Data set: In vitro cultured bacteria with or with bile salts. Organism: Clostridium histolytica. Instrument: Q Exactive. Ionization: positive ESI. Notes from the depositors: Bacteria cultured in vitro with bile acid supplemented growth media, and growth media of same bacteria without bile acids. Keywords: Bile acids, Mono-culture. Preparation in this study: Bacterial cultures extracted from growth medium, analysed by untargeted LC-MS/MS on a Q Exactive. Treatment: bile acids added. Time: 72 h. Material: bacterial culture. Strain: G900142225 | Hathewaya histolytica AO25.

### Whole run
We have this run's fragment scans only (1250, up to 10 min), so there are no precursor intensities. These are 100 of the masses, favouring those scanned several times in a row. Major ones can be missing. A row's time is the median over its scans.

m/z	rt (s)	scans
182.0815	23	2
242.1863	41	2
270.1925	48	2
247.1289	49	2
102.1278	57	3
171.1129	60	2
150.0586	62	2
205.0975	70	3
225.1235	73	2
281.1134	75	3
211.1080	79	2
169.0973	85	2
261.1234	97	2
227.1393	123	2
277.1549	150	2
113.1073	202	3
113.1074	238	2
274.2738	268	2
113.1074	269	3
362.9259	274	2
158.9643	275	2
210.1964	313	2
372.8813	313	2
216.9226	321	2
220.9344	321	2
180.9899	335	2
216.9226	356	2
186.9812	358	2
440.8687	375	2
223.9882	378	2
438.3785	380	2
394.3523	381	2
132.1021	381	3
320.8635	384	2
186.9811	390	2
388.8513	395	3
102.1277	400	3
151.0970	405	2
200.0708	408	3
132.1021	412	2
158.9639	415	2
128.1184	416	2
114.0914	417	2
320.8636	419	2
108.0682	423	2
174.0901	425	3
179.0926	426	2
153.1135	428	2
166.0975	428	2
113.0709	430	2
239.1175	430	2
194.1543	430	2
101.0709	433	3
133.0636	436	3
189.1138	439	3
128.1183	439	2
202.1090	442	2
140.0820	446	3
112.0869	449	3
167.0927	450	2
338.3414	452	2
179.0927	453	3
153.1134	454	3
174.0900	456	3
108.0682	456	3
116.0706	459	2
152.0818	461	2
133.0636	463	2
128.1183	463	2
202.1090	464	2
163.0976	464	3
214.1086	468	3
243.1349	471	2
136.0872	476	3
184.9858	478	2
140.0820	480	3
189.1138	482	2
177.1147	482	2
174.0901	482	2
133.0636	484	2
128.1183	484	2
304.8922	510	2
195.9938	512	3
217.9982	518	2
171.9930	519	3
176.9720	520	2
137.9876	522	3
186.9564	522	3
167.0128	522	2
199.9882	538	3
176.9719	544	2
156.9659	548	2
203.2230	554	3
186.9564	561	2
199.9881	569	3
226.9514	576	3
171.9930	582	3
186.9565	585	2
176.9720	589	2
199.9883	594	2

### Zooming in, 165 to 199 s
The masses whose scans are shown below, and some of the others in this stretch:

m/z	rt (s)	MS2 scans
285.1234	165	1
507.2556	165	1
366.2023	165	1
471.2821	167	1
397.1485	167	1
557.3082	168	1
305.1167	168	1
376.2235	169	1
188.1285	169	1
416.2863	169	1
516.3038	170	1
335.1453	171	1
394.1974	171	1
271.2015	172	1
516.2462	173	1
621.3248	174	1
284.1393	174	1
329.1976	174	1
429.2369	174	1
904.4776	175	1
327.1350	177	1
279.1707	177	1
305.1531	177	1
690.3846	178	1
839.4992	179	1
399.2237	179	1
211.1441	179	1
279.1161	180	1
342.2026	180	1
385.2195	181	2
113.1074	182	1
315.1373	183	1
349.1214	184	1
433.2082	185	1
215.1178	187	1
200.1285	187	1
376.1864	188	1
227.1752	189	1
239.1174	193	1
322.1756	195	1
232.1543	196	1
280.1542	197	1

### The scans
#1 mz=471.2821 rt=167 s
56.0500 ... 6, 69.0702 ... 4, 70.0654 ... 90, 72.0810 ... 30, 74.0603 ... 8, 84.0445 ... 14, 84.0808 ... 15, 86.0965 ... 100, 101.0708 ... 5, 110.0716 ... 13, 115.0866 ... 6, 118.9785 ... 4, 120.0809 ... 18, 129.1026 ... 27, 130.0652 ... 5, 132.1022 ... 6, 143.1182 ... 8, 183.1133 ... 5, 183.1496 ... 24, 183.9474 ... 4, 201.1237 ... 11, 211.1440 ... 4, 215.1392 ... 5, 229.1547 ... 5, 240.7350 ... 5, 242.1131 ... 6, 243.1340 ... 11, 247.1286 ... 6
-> The ion is C22H39N4O7+. (p = 0.98).
Peak assignments: 247.1286 = C10H19N2O5+ | 243.1340 = C11H19N2O4+ | 242.1131 = C10H16N3O4+ | 229.1547 = C11H21N2O3+ | 215.1392 = C10H19N2O3+ | 211.1440 = C11H19N2O2+ | 201.1237 = C9H17N2O3+ | 183.1496 = C10H19N2O+ | 183.1133 = C9H15N2O2+ | 143.1182 = C7H15N2O+ | 132.1022 = C6H14NO2+ | 130.0652 = C9H8N+ | 129.1026 = C6H13N2O+ | 120.0809 = C8H10N+ | 115.0866 = C5H11N2O+ | 110.0716 = C5H8N3+ | 101.0708 = C4H9N2O+ | 86.0965 = C5H12N+ | 84.0808 = C5H10N+ | 84.0445 = C4H6NO+ | 74.0603 = C3H8NO+ | 72.0810 = C4H10N+ | 70.0654 = C4H8N+ | 69.0702 = C5H9+ | 56.0500 = C3H6N+

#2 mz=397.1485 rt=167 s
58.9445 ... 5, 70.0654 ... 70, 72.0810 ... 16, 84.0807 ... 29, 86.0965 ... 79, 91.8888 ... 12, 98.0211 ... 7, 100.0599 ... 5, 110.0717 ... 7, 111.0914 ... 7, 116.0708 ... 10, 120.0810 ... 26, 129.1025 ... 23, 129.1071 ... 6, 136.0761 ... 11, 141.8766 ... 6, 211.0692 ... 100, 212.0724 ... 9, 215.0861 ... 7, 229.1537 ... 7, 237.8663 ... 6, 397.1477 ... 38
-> Likely formula C18H22N4O5 ([M+Na]+, ion C18H22N4NaO5+). Another ion of the same compound would help confirm this. (p = 0.83).
Peak assignments: 397.1477 = precursor | 211.0692 = C7H12N2NaO4+ | 136.0761 = C8H10NO+ | 129.1025 = C6H13N2O+ | 120.0810 = C8H10N+ | 116.0708 = C5H10NO2+ | 111.0914 = C6H11N2+ | 110.0717 = C5H8N3+ | 98.0211 = C2H5NNaO2+ | 86.0965 = C5H12N+ | 84.0807 = C5H10N+ | 72.0810 = C4H10N+ | 70.0654 = C4H8N+

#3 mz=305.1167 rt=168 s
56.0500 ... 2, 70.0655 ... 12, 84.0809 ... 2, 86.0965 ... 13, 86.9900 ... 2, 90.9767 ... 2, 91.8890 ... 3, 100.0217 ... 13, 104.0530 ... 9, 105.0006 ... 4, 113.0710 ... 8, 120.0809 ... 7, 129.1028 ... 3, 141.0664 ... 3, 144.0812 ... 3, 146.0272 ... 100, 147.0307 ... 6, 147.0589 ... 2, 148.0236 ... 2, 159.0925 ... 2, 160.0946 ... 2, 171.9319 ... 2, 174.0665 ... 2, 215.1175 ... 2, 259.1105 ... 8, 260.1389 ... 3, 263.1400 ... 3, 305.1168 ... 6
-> Likely formula C12H20N2O5S ([M+H]+, ion C12H21N2O5S+). (p = 0.94). Likely class: Carboxylic acids and derivatives.
Peak assignments: 305.1168 = precursor | 259.1105 = C11H19N2O3S+ (loss of CH2O2) | 146.0272 = C5H8NO2S+ | 120.0809 = C8H10N+ | 113.0710 = C5H9N2O+ | 104.0530 = C4H10NS+ | 100.0217 = C4H6NS+ | 86.0965 = C5H12N+ | 70.0655 = C4H8N+

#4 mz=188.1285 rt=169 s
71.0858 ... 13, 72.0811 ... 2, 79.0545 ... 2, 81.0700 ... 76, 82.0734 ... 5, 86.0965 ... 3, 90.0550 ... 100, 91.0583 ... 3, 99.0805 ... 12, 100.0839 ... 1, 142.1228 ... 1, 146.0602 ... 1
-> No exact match. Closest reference: Ala-C8:0, CCCCCCCC(=O)NC(C)C(=O)O ([M+H]+ 216.1594), shifted by -28.0313 (-C2H4). So [M+H]+ of C9H17NO3. Suggests C2H4 fewer (chain two carbons shorter). Treat the relationship as a lead only.
Peak assignments: 99.0805 = C6H11O+ (loss of C3H7NO2) | 90.0550 = C3H8NO2+ (loss of C6H10O) | 81.0700 = C6H9+ | 79.0545 = C6H7+

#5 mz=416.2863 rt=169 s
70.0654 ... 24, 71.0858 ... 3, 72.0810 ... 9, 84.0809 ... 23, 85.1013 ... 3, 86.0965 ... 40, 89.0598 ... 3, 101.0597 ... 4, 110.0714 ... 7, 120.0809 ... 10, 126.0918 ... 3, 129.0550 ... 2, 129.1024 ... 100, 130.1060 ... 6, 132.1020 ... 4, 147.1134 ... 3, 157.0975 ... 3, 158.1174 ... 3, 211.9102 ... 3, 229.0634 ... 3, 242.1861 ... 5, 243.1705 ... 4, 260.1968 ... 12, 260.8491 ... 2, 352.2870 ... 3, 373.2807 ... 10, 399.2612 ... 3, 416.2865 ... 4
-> Likely formula C19H37N5O5 ([M+H]+, ion C19H38N5O5+). (p = 0.93).
Peak assignments: 416.2865 = precursor | 373.2807 = C18H37N4O4+ (loss of HNCO) | 260.1968 = C12H26N3O3+ | 242.1861 = C12H24N3O2+ | 132.1020 = C6H14NO2+ | 129.1024 = C6H13N2O+ | 120.0809 = C8H10N+ | 110.0714 = C5H8N3+ | 101.0597 = C5H9O2+ | 86.0965 = C5H12N+ | 84.0809 = C5H10N+ | 72.0810 = C4H10N+ | 70.0654 = C4H8N+

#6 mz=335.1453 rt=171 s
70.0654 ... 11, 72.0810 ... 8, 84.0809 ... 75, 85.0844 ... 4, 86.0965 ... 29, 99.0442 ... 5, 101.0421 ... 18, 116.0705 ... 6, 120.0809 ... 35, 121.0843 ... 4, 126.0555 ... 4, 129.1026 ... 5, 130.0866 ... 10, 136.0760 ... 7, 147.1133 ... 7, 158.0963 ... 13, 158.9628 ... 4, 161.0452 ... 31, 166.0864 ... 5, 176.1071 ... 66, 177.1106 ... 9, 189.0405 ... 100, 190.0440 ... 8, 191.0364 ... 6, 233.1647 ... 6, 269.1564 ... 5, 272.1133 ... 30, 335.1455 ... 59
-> Tentatively Lipoyllysine, NC(CCCCNC(=O)CCCCC1CCSS1)C(=O)O (C14H26N2O3S2, [M+H]+). (p = 0.65).
Peak assignments: 335.1455 = precursor | 272.1133 = C13H22NOS2+ (loss of CH5NO2) | 233.1647 = C14H21N2O+ | 189.0405 = C8H13OS2+ | 176.1071 = C11H14NO+ | 166.0864 = C9H12NO2+ | 161.0452 = C7H13S2+ | 158.0963 = C11H12N+ | 147.1133 = C6H15N2O2+ | 136.0760 = C8H10NO+ | 130.0866 = C6H12NO2+ | 129.1026 = C6H13N2O+ | 126.0555 = C6H8NO2+ | 120.0809 = C8H10N+ | 116.0705 = C5H10NO2+ | 101.0421 = C5H9S+ | 99.0442 = C5H7O2+ | 86.0965 = C5H12N+ | 84.0809 = C5H10N+ | 72.0810 = C4H10N+ | 70.0654 = C4H8N+
Possible structures for C14H26N2O3S2 [M+H]+ (probability): Lipoyllysine, NC(CCCCNC(=O)CCCCC1CCSS1)C(=O)O: 0.65 | 6-amino-2-[5-(dithiolan-3-yl)pentanoylamino]hexanoic acid, NCCCCC(NC(=O)CCCCC1CCSS1)C(=O)O: 0.04 | none of these: 0.31

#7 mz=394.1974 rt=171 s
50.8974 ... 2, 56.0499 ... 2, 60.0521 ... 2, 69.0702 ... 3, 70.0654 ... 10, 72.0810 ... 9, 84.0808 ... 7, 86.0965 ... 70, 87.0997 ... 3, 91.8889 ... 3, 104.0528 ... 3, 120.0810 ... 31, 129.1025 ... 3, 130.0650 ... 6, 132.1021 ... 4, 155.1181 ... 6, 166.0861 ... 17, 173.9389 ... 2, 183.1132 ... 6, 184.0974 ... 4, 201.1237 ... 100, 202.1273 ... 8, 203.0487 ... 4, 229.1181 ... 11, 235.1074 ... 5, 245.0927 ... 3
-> Likely formula C19H27N3O6 ([M+H]+, ion C19H28N3O6+). (p = 0.96). Likely class: Polypeptides.
Peak assignments: 235.1074 = C12H15N2O3+ | 229.1181 = C10H17N2O4+ | 201.1237 = C9H17N2O3+ | 183.1132 = C9H15N2O2+ | 166.0861 = C9H12NO2+ | 155.1181 = C8H15N2O+ | 132.1021 = C6H14NO2+ | 130.0650 = C9H8N+ | 120.0810 = C8H10N+ | 86.0965 = C5H12N+ | 84.0808 = C5H10N+ | 72.0810 = C4H10N+ | 70.0654 = C4H8N+
Possible structures for C19H27N3O6 [M+H]+ (probability): Asp-Ile-Phe, CCC(C)C(NC(=O)C(N)CC(=O)O)C(=O)NC(Cc1ccccc1)C(=O)O: 0.52 | Asp-Leu-Phe, CC(C)CC(NC(=O)C(N)CC(=O)O)C(=O)NC(Cc1ccccc1)C(=O)O: 0.07 | none of these: 0.41

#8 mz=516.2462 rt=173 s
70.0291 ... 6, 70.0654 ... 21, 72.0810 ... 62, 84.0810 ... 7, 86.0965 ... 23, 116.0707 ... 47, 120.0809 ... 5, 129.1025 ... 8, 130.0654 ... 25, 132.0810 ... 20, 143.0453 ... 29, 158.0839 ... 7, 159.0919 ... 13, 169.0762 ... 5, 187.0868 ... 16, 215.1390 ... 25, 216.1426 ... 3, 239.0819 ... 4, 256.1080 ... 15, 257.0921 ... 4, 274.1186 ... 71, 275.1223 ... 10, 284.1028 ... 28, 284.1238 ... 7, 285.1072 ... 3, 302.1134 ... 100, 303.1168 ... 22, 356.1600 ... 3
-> Likely formula C25H33N5O7 ([M+H]+, ion C25H34N5O7+). (p = 0.97). Likely class: Polypeptides.
Peak assignments: 302.1134 = C15H16N3O4+ | 284.1238 = C12H18N3O5+ | 284.1028 = C15H14N3O3+ | 274.1186 = C14H16N3O3+ | 257.0921 = C14H13N2O3+ | 256.1080 = C14H14N3O2+ | 239.0819 = C14H11N2O2+ | 215.1390 = C10H19N2O3+ | 187.0868 = C11H11N2O+ | 169.0762 = C11H9N2+ | 159.0919 = C10H11N2+ | 143.0453 = C5H7N2O3+ | 132.0810 = C9H10N+ | 130.0654 = C9H8N+ | 129.1025 = C6H13N2O+ | 120.0809 = C8H10N+ | 116.0707 = C5H10NO2+ | 86.0965 = C5H12N+ | 84.0810 = C5H10N+ | 72.0810 = C4H10N+ | 70.0654 = C4H8N+ | 70.0291 = C3H4NO+
Possible structures for C25H33N5O7 [M+H]+ (probability): CC(C)C(NC(=O)C(Cc1c[nH]c2ccccc12)NC(=O)C(N)CC(=O)O)C(=O)N1CCCC1C(=O)O (in silico): 0.22 | none of these: 0.78

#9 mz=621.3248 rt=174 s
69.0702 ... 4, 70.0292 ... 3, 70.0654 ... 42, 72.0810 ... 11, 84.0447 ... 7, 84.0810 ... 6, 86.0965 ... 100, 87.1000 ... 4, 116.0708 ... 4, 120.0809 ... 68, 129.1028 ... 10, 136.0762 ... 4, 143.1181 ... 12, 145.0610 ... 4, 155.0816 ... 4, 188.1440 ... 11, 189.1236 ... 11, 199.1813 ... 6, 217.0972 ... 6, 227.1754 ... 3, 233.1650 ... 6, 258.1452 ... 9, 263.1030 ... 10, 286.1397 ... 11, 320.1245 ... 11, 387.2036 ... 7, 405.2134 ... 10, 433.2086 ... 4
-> Likely formula C29H44N6O9 ([M+H]+, ion C29H45N6O9+). (p = 0.98).
Peak assignments: 320.1245 = C15H18N3O5+ | 286.1397 = C12H20N3O5+ | 258.1452 = C11H20N3O4+ | 233.1650 = C14H21N2O+ | 217.0972 = C12H13N2O2+ | 199.1813 = C11H23N2O+ | 189.1236 = C8H17N2O3+ | 188.1440 = C13H18N+ | 155.0816 = C7H11N2O2+ | 143.1181 = C7H15N2O+ | 129.1028 = C6H13N2O+ | 120.0809 = C8H10N+ | 86.0965 = C5H12N+ | 84.0810 = C5H10N+ | 84.0447 = C4H6NO+ | 72.0810 = C4H10N+ | 70.0654 = C4H8N+

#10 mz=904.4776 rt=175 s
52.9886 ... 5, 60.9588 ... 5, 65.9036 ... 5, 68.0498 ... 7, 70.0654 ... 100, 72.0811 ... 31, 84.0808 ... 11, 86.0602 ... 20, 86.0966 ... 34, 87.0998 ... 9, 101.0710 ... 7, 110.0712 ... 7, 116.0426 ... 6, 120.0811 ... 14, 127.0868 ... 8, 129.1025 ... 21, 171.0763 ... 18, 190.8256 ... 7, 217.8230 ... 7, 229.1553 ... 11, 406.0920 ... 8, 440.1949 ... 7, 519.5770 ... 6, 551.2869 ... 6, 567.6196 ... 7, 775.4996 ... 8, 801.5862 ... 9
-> Fragments with one fitting formula: 171.0763 C7H11N2O3+, 129.1025 C6H13N2O+, 127.0868 C6H11N2O+, 120.0811 C8H10N+, 110.0712 C5H8N3+, 101.0710 C4H9N2O+, 86.0966 C5H12N+, 86.0602 C4H8NO+, 84.0808 C5H10N+, 72.0811 C4H10N+, 70.0654 C4H8N+, 68.0498 C4H6N+. Often a marker: 86.0966 (leucine or isoleucine immonium), 70.0654 (proline immonium); isomers are possible.

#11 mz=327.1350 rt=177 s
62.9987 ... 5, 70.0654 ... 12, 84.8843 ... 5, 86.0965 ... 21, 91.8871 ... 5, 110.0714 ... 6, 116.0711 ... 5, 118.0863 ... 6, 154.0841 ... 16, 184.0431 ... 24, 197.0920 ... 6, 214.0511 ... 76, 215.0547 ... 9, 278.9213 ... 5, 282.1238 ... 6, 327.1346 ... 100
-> Likely formula C13H24N2O4S ([M+Na]+, ion C13H24N2NaO4S+). (p = 0.93). Likely class: Carboxylic acids and derivatives.
Peak assignments: 327.1346 = precursor | 214.0511 = C7H13NNaO3S+ | 197.0920 = C9H13N2O3+ | 184.0431 = C8H10NO2S+ | 154.0841 = C6H13NNaO2+ | 118.0863 = C5H12NO2+ | 116.0711 = C5H10NO2+ | 86.0965 = C5H12N+ | 70.0654 = C4H8N+
Possible structures for C13H24N2O4S [M+Na]+ (probability): N-acetyl-methionyl-isoleucine, CCC(C)C(NC(=O)C(CCSC)NC(C)=O)C(=O)O: 0.16 | none of these: 0.84

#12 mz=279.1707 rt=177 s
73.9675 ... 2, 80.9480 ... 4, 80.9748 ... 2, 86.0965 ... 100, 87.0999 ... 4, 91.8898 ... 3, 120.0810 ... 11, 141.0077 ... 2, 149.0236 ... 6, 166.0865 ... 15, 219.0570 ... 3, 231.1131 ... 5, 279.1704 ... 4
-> Likely formula C15H22N2O3 ([M+H]+, ion C15H23N2O3+). (p = 0.99). Likely class: Carboxylic acids and derivatives.
Peak assignments: 279.1704 = precursor | 231.1131 = C13H15N2O2+ | 166.0865 = C9H12NO2+ | 149.0236 = C8H5O3+ | 120.0810 = C8H10N+ | 86.0965 = C5H12N+
Possible structures for C15H22N2O3 [M+H]+ (probability): H-Leu-Phe-OH, CC(C)CC(N)C(=O)NC(Cc1ccccc1)C(=O)O: 0.21 | H-Ile-Phe, CCC(C)C(N)C(=O)NC(Cc1ccccc1)C(=O)O: 0.12 | none of these: 0.67

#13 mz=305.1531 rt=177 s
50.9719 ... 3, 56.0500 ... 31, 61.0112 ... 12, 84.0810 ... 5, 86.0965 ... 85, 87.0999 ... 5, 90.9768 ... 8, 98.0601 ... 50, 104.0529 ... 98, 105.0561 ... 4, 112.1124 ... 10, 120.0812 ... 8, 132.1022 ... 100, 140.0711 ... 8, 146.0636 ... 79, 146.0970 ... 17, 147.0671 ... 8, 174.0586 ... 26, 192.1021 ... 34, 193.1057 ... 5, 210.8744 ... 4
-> Appears at about the same time as scan 11, and the two masses fit one molecule, C13H24N2O4S, as [M+Na]+ there and [M+H]+ here. Tentatively N-acetyl-methionyl-leucine, CSCCC(NC(C)=O)C(=O)NC(CC(C)C)C(=O)O or a related isomer (C13H24N2O4S, [M+H]+). (p = 0.51). Likely class: Carboxylic acids and derivatives.
Peak assignments: 192.1021 = C11H14NO2+ | 174.0586 = C7H12NO2S+ | 146.0970 = C10H12N+ | 146.0636 = C6H12NOS+ | 140.0711 = C7H10NO2+ | 132.1022 = C6H14NO2+ | 120.0812 = C8H10N+ | 112.1124 = C7H14N+ | 104.0529 = C4H10NS+ | 98.0601 = C5H8NO+ | 86.0965 = C5H12N+ | 84.0810 = C5H10N+ | 61.0112 = C2H5S+ | 56.0500 = C3H6N+
Possible structures for C13H24N2O4S [M+H]+ (probability): N-acetyl-methionyl-leucine, CSCCC(NC(C)=O)C(=O)NC(CC(C)C)C(=O)O: 0.30 | N-acetyl-methionyl-isoleucine, CCC(C)C(NC(=O)C(CCSC)NC(C)=O)C(=O)O: 0.16 | none of these: 0.54

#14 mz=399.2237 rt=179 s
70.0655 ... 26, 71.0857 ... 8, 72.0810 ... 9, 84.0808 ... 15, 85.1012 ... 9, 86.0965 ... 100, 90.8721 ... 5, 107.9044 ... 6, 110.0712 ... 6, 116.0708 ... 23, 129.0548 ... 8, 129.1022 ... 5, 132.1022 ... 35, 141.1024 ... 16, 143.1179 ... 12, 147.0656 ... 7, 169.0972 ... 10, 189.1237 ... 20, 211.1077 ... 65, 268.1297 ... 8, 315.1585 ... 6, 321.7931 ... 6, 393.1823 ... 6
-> The ion is C18H31N4O6+. (p = 0.97).
Peak assignments: 268.1297 = C12H18N3O4+ | 211.1077 = C10H15N2O3+ | 189.1237 = C8H17N2O3+ | 169.0972 = C8H13N2O2+ | 147.0656 = C6H11O4+ | 143.1179 = C7H15N2O+ | 141.1024 = C7H13N2O+ | 132.1022 = C6H14NO2+ | 129.1022 = C6H13N2O+ | 129.0548 = C6H9O3+ | 116.0708 = C5H10NO2+ | 110.0712 = C5H8N3+ | 86.0965 = C5H12N+ | 85.1012 = C6H13+ | 84.0808 = C5H10N+ | 72.0810 = C4H10N+ | 71.0857 = C5H11+ | 70.0655 = C4H8N+

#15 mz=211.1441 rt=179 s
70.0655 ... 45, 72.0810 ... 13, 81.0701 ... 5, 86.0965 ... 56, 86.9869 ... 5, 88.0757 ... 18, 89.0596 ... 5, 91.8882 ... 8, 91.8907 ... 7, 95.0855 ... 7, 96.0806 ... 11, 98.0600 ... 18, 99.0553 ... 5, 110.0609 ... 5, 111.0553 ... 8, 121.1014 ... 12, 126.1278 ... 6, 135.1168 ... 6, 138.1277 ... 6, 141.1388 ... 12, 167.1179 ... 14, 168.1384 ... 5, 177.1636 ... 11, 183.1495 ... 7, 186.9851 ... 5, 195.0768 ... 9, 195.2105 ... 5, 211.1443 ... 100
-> Likely formula C11H18N2O2 ([M+H]+, ion C11H19N2O2+). (p = 0.89).
Peak assignments: 211.1443 = precursor | 183.1495 = C10H19N2O+ (loss of CO) | 168.1384 = C10H18NO+ (loss of HNCO) | 167.1179 = C9H15N2O+ (loss of C2H4O) | 141.1388 = C8H17N2+ (loss of C3H2O2) | 138.1277 = C9H16N+ (loss of C2H3NO2) | 135.1168 = C10H15+ (loss of CH4N2O2) | 126.1278 = C8H16N+ (loss of C3H3NO2) | 121.1014 = C9H13+ (loss of C2H6N2O2) | 111.0553 = C5H7N2O+ | 110.0609 = C6H8NO+ | 99.0553 = C4H7N2O+ | 98.0600 = C5H8NO+ | 96.0806 = C6H10N+ | 95.0855 = C7H11+ | 88.0757 = C4H10NO+ | 86.0965 = C5H12N+ | 81.0701 = C6H9+ | 72.0810 = C4H10N+ | 70.0655 = C4H8N+
Possible structures for C11H18N2O2 [M+H]+ (probability): Cyclo(proline-leucine), CC(C)CC1NC(=O)C2CCCN2C1=O: 0.28 | none of these: 0.72

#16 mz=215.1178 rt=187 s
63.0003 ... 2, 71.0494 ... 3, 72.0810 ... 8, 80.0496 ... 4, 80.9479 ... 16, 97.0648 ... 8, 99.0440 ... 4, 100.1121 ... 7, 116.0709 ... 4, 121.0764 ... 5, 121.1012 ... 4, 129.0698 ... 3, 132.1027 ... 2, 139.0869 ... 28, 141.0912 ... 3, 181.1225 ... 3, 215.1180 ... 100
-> Likely formula C13H14N2O ([M+H]+, ion C13H15N2O+). (p = 0.93).
Peak assignments: 215.1180 = precursor | 139.0869 = C7H11N2O+ (loss of C6H4) | 129.0698 = C10H9+ (loss of C3H6N2O) | 121.1012 = C9H13+ (loss of C4H2N2O) | 121.0764 = C7H9N2+ (loss of C6H6O) | 97.0648 = C6H9O+ | 80.0496 = C5H6N+ | 72.0810 = C4H10N+ | 71.0494 = C4H7O+

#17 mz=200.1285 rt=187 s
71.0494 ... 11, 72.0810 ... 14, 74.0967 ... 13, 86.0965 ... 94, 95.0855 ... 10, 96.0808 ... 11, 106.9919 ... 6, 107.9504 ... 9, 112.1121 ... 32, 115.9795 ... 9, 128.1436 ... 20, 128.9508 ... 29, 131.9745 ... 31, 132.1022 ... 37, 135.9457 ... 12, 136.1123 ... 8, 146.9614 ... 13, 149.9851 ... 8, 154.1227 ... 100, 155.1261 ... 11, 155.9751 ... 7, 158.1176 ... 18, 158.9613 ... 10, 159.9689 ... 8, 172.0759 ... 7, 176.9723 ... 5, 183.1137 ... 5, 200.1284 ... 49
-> Likely formula C10H17NO3 ([M+H]+, ion C10H18NO3+). (p = 0.74).
Peak assignments: 200.1284 = precursor | 158.1176 = C8H16NO2+ (loss of C2H2O) | 154.1227 = C9H16NO+ (loss of CH2O2) | 136.1123 = C9H14N+ (loss of CH2O2 + H2O) | 132.1022 = C6H14NO2+ (loss of C4H4O) | 128.1436 = C8H18N+ (loss of C2O3) | 112.1121 = C7H14N+ (loss of C3H4O3) | 96.0808 = C6H10N+ | 95.0855 = C7H11+ | 86.0965 = C5H12N+ | 74.0967 = C4H12N+ | 72.0810 = C4H10N+ | 71.0494 = C4H7O+

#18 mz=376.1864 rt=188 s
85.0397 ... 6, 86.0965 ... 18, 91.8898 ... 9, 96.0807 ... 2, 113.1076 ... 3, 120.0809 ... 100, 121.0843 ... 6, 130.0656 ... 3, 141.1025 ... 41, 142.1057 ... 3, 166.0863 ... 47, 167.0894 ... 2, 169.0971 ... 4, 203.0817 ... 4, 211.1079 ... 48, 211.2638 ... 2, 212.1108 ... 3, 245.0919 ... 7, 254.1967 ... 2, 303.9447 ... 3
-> Likely formula C19H25N3O5 ([M+H]+, ion C19H26N3O5+). (p = 0.97).
Peak assignments: 245.0919 = C13H13N2O3+ | 211.1079 = C10H15N2O3+ | 169.0971 = C8H13N2O2+ | 166.0863 = C9H12NO2+ | 141.1025 = C7H13N2O+ | 120.0809 = C8H10N+ | 86.0965 = C5H12N+ | 85.0397 = C3H5N2O+
Possible structures for C19H25N3O5 [M+H]+ (probability): CC(C)CC1NC(=O)C(CC(=O)NC(Cc2ccccc2)C(=O)O)NC1=O (in silico): 0.22 | none of these: 0.78

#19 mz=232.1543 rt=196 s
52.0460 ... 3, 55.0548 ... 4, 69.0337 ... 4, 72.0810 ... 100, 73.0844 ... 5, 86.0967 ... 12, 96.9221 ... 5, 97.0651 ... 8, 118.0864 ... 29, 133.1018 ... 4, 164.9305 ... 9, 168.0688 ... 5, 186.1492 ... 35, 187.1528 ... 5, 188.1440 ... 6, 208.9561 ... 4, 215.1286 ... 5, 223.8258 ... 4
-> The ion is C11H22NO4+. (p = 1.00). Likely class: Carboxylic acids and derivatives.
Peak assignments: 215.1286 = C11H19O4+ (loss of NH3) | 186.1492 = C10H20NO2+ (loss of CH2O2) | 133.1018 = C10H13+ | 118.0864 = C5H12NO2+ | 97.0651 = C6H9O+ | 86.0967 = C5H12N+ | 72.0810 = C4H10N+ | 69.0337 = C4H5O+

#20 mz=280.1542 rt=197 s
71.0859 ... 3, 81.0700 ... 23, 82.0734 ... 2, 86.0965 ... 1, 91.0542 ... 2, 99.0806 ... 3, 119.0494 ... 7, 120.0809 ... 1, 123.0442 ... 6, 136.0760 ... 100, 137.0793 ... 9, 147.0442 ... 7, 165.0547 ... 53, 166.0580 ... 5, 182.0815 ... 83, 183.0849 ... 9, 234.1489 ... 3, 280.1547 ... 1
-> Level 2: C15H21NO4 | [M+H]+ | CCCCCC(=O)NC(Cc1ccc(O)cc1)C(=O)O.
Peak assignments: 280.1547 = precursor | 234.1489 = C14H20NO2+ (loss of CH2O2) | 182.0815 = C9H12NO3+ (loss of C6H10O) | 165.0547 = C9H9O3+ (*C(Cc1ccc(O)cc1)C(=O)O) | 147.0442 = C9H7O2+ | 136.0760 = C8H10NO+ tyrosine immonium | 123.0442 = C7H7O2+ | 119.0494 = C8H7O+ | 99.0806 = C6H11O+ | 91.0542 = C7H7+ benzyl/tropylium | 86.0965 = C5H12N+ | 71.0859 = C5H11+ (*CCCCC)

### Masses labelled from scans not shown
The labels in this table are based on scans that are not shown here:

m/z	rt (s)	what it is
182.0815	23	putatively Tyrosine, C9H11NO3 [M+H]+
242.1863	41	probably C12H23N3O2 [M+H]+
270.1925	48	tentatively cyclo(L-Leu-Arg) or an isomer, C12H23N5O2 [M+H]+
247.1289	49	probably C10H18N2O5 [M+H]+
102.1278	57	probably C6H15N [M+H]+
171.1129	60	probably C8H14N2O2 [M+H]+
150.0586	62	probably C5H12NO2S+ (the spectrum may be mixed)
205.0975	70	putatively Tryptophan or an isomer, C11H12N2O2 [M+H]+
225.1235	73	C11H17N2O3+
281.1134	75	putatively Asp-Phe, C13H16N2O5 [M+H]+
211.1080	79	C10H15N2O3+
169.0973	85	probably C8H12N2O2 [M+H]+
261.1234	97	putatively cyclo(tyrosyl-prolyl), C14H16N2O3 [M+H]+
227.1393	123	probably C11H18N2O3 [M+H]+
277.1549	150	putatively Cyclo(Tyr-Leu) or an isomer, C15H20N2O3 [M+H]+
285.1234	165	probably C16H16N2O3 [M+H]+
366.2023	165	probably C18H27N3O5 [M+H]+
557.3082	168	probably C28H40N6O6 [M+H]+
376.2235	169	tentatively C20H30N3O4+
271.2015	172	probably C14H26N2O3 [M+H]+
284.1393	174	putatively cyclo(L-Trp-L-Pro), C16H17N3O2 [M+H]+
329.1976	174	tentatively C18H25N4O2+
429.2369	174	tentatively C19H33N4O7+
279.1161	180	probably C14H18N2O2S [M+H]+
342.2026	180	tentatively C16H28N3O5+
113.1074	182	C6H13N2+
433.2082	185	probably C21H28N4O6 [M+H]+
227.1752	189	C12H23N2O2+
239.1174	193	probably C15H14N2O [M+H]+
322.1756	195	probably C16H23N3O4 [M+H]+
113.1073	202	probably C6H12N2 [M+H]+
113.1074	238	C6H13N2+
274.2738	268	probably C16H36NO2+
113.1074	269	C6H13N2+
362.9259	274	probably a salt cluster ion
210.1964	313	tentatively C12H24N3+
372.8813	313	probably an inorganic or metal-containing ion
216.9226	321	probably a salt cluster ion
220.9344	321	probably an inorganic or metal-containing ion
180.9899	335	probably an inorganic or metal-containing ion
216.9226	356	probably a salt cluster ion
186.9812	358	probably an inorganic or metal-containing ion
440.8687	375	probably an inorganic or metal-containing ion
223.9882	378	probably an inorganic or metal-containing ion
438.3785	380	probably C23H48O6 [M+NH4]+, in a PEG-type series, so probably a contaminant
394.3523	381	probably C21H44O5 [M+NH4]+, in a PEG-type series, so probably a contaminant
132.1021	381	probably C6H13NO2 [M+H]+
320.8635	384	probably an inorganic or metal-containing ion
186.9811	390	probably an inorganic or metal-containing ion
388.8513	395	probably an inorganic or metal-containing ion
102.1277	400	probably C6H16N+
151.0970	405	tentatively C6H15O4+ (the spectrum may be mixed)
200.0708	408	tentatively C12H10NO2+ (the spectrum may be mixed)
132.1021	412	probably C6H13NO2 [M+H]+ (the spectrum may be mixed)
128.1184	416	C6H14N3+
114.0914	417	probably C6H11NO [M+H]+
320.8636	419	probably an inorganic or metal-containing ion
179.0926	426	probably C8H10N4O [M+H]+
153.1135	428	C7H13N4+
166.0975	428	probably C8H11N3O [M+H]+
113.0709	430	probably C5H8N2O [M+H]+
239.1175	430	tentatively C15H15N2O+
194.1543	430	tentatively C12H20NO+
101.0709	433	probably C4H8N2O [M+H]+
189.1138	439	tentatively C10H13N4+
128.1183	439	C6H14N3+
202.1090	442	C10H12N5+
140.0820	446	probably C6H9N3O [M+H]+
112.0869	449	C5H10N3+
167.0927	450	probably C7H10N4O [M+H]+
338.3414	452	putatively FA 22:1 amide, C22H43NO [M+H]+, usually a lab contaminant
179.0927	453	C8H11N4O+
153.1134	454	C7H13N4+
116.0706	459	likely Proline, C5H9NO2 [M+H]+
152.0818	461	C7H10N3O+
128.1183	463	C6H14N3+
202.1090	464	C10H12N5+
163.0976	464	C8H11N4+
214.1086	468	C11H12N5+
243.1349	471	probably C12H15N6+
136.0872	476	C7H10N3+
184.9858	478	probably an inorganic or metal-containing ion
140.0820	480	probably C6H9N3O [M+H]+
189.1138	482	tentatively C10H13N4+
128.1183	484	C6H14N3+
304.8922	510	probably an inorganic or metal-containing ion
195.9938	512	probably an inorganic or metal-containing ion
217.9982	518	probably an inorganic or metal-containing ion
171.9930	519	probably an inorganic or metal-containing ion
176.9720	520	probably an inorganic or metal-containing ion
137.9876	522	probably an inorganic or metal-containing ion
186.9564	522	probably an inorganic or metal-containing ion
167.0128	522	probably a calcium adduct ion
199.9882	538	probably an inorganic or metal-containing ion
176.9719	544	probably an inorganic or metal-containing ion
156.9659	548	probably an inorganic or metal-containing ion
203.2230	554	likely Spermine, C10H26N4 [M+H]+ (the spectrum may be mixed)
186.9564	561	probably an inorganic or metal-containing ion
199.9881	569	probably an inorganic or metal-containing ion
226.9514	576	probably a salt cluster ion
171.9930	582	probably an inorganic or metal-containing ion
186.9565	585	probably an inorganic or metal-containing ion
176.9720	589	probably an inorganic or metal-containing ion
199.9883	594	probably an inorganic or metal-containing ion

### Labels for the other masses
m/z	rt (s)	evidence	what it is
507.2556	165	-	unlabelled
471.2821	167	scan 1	C22H39N4O7+
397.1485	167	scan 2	probably C18H22N4O5 [M+Na]+
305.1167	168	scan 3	probably C12H20N2O5S [M+H]+
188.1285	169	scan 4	probably C9H17NO3 [M+H]+
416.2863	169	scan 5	probably C19H37N5O5 [M+H]+
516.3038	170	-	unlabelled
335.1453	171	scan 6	tentatively Lipoyllysine, C14H26N2O3S2 [M+H]+
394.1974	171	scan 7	probably C19H27N3O6 [M+H]+
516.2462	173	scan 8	probably C25H33N5O7 [M+H]+
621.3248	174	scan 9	probably C29H44N6O9 [M+H]+
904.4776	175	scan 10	unlabelled
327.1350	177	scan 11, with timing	probably [M+Na]+ of the molecule that gives 305.1531 (tentatively N-acetyl-methionyl-leucine or an isomer)
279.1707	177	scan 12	probably C15H22N2O3 [M+H]+
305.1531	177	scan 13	tentatively N-acetyl-methionyl-leucine or an isomer, C13H24N2O4S [M+H]+
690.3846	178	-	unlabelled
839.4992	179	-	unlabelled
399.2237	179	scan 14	C18H31N4O6+
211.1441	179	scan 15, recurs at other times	probably C11H18N2O2 [M+H]+ (perhaps background, or a peak's tail)
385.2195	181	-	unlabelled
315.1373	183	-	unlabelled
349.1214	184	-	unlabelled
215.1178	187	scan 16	probably C13H14N2O [M+H]+
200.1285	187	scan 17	probably C10H17NO3 [M+H]+
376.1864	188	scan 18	probably C19H25N3O5 [M+H]+
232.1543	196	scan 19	C11H22NO4+
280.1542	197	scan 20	putatively CCCCCC(=O)NC(Cc1ccc(O)cc1)C(=O)O, C15H21NO4 [M+H]+
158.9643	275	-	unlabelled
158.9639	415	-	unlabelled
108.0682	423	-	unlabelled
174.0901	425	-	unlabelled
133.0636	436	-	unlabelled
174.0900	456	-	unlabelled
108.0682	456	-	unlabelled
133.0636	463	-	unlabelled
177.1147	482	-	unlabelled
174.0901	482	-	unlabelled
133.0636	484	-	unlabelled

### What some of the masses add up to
- At 177 s, 2 masses probably come from one molecule, tentatively N-acetyl-methionyl-leucine or an isomer (C13H24N2O4S): 305.1531 [M+H]+ and 327.1350 [M+Na]+.